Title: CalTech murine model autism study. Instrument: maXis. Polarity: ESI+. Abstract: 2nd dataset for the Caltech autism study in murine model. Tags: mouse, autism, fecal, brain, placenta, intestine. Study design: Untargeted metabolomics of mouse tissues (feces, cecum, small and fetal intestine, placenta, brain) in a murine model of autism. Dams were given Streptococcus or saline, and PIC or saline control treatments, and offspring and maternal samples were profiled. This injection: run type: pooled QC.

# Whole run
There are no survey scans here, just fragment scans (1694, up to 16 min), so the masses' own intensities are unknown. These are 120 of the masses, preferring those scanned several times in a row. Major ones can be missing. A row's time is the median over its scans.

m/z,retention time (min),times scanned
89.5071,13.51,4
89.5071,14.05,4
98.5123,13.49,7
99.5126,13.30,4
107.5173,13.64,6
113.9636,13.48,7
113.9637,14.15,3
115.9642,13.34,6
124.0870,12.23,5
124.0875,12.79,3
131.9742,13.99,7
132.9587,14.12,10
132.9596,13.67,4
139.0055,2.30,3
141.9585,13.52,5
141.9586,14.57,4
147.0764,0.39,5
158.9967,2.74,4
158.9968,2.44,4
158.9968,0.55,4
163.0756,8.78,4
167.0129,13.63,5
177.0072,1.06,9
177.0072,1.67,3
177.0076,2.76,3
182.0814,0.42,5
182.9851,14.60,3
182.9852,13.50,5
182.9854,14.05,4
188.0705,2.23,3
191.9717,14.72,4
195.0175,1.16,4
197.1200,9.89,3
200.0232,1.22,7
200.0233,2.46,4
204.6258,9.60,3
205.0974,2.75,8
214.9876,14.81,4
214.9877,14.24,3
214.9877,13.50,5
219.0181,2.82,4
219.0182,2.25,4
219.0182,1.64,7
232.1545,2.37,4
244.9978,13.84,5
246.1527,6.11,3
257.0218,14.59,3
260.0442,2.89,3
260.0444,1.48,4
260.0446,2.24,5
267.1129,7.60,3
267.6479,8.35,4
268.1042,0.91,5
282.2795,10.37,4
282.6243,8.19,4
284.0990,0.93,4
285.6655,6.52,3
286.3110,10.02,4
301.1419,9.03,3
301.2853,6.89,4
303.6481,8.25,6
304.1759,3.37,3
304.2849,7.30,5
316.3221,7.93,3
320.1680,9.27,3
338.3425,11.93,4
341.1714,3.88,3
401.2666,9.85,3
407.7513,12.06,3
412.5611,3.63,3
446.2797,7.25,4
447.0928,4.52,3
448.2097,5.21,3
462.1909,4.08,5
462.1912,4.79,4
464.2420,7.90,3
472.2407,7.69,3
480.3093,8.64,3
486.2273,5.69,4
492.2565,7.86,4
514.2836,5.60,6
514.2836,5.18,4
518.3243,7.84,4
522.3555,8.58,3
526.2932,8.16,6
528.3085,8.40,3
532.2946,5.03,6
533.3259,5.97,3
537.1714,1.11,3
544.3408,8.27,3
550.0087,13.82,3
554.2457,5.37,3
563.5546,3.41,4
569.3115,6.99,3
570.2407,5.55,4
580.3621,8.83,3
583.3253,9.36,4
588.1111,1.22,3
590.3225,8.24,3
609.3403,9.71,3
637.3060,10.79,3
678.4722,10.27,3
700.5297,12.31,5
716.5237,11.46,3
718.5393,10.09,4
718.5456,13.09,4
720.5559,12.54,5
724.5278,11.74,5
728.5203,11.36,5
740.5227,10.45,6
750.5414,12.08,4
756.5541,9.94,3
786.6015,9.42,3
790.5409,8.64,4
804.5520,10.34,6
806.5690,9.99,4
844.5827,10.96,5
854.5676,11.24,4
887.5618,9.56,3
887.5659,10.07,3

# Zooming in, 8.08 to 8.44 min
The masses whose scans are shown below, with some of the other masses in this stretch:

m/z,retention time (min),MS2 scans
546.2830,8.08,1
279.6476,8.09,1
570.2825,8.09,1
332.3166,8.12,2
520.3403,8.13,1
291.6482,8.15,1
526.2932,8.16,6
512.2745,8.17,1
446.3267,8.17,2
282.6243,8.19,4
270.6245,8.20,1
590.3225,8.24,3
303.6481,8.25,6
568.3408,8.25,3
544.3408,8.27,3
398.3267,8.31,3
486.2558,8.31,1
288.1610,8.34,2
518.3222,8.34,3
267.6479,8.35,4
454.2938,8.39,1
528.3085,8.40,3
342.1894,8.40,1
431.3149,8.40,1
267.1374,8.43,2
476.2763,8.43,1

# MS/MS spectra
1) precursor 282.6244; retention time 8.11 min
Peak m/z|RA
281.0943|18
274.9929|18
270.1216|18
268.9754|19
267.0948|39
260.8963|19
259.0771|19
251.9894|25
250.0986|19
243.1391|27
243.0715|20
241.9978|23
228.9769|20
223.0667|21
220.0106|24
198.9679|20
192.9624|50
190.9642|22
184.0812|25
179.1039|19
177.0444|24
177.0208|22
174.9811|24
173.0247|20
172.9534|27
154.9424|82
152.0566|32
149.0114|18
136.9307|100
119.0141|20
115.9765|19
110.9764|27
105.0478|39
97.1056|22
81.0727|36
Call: Reads as inorganic or metal-containing ion. This scan alone may not settle the call.

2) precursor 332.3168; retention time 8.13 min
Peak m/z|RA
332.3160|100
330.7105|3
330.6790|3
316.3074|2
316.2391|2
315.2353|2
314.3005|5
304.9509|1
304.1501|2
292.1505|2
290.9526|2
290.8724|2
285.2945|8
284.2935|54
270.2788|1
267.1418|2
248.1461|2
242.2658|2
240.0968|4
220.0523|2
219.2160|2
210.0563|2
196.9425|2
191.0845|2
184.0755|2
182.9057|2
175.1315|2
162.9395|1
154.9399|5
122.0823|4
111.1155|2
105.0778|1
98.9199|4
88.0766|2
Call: Tentative composition C19H42NO3+.
Fragment ions:
332.3160 C19H42NO3+ precursor
284.2935 C18H38NO+ loss of CH4O2

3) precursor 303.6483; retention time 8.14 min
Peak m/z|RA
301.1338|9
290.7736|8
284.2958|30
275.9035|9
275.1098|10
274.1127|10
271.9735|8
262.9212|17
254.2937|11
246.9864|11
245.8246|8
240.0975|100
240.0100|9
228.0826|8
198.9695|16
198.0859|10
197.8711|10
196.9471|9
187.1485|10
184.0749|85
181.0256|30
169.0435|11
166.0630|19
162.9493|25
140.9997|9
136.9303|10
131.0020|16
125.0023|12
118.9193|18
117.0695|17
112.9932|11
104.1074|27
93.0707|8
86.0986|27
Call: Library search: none. No formula scored well.

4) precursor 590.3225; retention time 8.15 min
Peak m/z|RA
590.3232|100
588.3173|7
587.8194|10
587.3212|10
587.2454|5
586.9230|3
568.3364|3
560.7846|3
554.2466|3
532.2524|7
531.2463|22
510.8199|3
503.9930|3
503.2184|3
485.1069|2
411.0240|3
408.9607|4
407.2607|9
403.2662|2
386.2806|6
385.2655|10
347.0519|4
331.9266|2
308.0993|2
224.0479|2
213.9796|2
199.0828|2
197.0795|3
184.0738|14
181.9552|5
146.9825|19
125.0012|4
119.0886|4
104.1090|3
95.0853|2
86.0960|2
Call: A weak lead: LPC 22:6, C30H50NO7P, [M+Na]+.

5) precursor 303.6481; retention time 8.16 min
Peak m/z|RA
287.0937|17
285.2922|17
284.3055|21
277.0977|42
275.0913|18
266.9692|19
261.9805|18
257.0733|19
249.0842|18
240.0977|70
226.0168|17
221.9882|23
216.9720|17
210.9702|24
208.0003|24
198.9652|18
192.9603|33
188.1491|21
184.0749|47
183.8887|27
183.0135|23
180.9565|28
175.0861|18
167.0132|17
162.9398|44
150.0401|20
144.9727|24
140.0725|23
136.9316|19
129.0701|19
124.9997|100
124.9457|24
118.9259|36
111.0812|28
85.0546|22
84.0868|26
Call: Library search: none. No formula scored well.

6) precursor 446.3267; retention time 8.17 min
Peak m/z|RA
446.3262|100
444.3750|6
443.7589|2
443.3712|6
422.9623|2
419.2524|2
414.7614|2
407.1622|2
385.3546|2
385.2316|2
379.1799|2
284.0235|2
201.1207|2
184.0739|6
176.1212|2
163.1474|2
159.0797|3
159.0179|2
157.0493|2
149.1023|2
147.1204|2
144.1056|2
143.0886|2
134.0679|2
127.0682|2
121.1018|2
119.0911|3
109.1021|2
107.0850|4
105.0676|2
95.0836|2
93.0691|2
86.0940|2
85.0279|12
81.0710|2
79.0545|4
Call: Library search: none. No formula scored well.

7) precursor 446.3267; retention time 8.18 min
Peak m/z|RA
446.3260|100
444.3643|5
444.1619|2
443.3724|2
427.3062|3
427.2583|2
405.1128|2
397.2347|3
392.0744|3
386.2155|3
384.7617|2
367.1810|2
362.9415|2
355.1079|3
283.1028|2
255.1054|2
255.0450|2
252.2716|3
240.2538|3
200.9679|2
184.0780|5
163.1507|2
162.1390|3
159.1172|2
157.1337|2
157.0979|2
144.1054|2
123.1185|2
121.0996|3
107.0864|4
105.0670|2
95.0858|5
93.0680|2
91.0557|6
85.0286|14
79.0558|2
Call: Tentative composition C27H44NO4+.

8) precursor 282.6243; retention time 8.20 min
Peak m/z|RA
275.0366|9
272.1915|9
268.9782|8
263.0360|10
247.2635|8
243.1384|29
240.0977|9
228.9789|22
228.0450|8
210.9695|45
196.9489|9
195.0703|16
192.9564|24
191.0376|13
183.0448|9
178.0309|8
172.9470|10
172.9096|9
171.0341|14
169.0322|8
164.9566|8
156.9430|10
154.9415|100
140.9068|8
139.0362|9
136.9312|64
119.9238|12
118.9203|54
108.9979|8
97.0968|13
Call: Reads as inorganic or metal-containing ion. This scan alone may not settle the call.

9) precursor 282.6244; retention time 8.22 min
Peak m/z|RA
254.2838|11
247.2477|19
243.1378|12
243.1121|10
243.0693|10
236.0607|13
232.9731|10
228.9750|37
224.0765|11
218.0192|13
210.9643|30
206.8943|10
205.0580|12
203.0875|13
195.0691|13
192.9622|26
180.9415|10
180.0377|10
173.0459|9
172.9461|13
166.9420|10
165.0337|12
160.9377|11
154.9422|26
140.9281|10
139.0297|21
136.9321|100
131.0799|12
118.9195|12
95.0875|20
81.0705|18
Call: Reads as inorganic or metal-containing ion. This scan alone may not settle the call.

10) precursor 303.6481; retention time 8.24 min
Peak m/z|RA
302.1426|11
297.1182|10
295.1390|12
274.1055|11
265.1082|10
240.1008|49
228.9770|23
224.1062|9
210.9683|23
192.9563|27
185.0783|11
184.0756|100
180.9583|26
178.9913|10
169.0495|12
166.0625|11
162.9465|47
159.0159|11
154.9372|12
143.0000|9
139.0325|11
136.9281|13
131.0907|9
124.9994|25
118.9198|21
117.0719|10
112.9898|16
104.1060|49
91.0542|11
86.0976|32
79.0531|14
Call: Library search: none. No formula scored well.

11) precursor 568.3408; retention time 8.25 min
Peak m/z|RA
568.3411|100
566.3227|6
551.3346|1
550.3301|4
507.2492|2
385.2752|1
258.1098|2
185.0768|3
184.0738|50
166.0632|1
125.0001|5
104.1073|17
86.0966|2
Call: Comes out with scan 4, and together they fit one molecule, C30H50NO7P, as [M+Na]+ there and [M+H]+ here. LPC 22:6, C30H50NO7P, [M+H]+; lysophosphatidylcholine by its class-specific fragments. The chain is known only by its carbons and double bonds.
Fragment ions:
568.3411 C30H51NO7P+ precursor
550.3301 C30H49NO6P+ loss of H2O
184.0738 C5H15NO4P+
125.0001 C2H6O4P+
104.1073 C5H14NO+
86.0966 C5H12N+

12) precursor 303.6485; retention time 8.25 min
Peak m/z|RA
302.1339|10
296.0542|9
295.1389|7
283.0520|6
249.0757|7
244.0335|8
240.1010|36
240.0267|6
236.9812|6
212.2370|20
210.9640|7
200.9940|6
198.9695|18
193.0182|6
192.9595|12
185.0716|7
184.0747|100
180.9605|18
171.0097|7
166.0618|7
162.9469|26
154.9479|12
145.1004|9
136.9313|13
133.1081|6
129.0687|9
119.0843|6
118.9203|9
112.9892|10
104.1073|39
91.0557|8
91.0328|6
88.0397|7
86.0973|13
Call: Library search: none. No formula scored well.

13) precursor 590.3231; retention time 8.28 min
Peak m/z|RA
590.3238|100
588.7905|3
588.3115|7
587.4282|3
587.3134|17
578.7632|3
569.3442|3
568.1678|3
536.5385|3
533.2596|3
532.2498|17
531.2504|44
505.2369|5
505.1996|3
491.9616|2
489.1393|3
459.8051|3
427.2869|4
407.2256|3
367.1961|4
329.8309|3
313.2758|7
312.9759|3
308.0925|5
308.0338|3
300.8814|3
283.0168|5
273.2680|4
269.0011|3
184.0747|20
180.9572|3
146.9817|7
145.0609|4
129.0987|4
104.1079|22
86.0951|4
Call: Comes out with scan 11, and together they fit one molecule, C30H50NO7P, as [M+H]+ there and [M+Na]+ here. Likely the lipid LPC 22:6 (C30H50NO7P, [M+Na]+).

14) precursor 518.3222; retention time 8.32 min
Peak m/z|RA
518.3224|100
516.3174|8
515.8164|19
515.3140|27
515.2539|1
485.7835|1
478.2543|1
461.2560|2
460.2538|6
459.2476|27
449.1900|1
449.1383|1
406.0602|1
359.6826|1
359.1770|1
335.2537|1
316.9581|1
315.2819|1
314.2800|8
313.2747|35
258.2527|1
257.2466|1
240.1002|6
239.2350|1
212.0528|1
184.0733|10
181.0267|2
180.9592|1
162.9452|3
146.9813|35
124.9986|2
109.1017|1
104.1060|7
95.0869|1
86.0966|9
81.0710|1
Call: Likely the lipid LPC 16:0 (C24H50NO7P, [M+Na]+).
Fragment ions:
518.3224 C24H50NNaO7P+ precursor
459.2476 C21H41NaO7P+ loss of C3H9N
313.2747 C19H37O3+
146.9813 C2H5NaO4P+
104.1060 C5H14NO+
86.0966 C5H12N+

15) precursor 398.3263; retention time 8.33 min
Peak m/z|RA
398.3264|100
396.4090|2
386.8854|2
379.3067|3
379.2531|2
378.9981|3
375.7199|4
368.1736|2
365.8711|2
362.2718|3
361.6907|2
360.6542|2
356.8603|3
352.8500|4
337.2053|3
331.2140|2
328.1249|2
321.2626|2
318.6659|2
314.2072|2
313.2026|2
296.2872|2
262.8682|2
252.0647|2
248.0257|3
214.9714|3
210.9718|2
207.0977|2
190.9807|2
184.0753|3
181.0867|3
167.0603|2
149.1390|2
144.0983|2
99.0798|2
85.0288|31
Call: Tentative composition C23H44NO4+. Likely class: Fatty Acyls.
Fragment ions:
398.3264 C23H44NO4+ precursor
379.3067 C23H41NO3+•
181.0867 C10H13O3+
99.0798 C6H11O+
85.0288 C4H5O2+

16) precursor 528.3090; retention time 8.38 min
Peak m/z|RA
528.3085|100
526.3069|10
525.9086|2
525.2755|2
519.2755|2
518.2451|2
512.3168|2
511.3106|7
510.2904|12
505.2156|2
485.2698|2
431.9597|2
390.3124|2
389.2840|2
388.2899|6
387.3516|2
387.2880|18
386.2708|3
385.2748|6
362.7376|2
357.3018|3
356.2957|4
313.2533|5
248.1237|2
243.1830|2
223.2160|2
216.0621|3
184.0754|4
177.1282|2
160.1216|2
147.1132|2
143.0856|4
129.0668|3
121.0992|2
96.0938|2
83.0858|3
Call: Tentative composition C27H47NO7P+.
Fragment ions:
387.2880 C25H39O3+ loss of C2H8NO4P
386.2708 C24H36NO3+
385.2748 C25H37O3+
357.3018 C24H39NO+•
356.2957 C24H38NO+ loss of C3H9O6P
313.2533 C22H33O+
216.0621 C5H15NO6P+
184.0754 C12H10NO+
177.1282 C12H17O+
143.0856 C11H11+
83.0858 C6H11+

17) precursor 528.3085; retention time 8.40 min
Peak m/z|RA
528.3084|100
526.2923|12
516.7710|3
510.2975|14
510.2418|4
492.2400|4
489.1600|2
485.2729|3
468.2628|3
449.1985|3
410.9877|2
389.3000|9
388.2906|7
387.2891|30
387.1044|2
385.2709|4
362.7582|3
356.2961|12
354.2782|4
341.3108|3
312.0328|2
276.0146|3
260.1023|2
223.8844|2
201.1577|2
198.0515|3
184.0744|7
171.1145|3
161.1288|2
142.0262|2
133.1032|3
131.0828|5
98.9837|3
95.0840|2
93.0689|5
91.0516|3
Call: Tentative composition C27H47NO7P+.
Fragment ions:
528.3084 C27H47NO7P+ precursor
510.2975 C27H45NO6P+ loss of H2O
387.2891 C25H39O3+ loss of C2H8NO4P
385.2709 C18H42O6P+ loss of C9H5NO
356.2961 C24H38NO+ loss of C3H9O6P
198.0515 C5H13NO5P+
142.0262 C2H9NO4P+
98.9837 H4O4P+
93.0689 C7H9+

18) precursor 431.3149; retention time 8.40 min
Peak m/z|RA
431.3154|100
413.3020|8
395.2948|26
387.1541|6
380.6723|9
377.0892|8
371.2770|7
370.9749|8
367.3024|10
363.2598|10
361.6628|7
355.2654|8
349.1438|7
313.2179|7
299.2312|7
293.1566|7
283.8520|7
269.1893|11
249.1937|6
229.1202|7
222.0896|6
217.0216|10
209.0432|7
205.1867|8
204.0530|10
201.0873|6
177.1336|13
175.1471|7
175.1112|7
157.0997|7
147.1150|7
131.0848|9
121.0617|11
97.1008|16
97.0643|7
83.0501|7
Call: Composition C27H43O4+; not identified further.

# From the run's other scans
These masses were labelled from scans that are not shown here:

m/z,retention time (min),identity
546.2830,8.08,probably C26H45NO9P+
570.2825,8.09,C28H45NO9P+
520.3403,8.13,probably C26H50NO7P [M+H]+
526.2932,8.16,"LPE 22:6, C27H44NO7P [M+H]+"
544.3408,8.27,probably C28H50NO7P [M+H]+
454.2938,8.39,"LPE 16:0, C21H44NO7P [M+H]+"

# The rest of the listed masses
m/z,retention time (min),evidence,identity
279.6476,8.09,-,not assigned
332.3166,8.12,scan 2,tentatively C19H42NO3+
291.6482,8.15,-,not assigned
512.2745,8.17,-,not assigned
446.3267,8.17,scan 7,tentatively C27H44NO4+
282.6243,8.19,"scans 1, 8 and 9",probably an inorganic or metal-containing ion
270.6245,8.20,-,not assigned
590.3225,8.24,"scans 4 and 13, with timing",probably [M+Na]+ of the molecule that gives 568.3408 (LPC 22:6)
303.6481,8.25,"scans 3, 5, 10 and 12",not assigned
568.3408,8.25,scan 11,"LPC 22:6, C30H50NO7P [M+H]+"
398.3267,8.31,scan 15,tentatively C23H44NO4+
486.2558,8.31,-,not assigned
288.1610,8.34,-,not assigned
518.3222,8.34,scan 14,"likely LPC 16:0, C24H50NO7P [M+Na]+"
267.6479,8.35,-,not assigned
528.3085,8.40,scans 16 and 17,tentatively C27H47NO7P+
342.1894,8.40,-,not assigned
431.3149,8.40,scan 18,probably C27H43O4+
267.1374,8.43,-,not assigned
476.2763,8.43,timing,probably [M+Na]+ of the molecule that gives 454.2938 (LPE 16:0)

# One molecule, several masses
- At 8.25 min, 2 masses probably come from one molecule, LPC 22:6 (C30H50NO7P): 568.3408 [M+H]+ and 590.3225 [M+Na]+.
- At 8.39 min, 2 masses probably come from one molecule, LPE 16:0 (C21H44NO7P): 454.2938 [M+H]+ and 476.2763 [M+Na]+.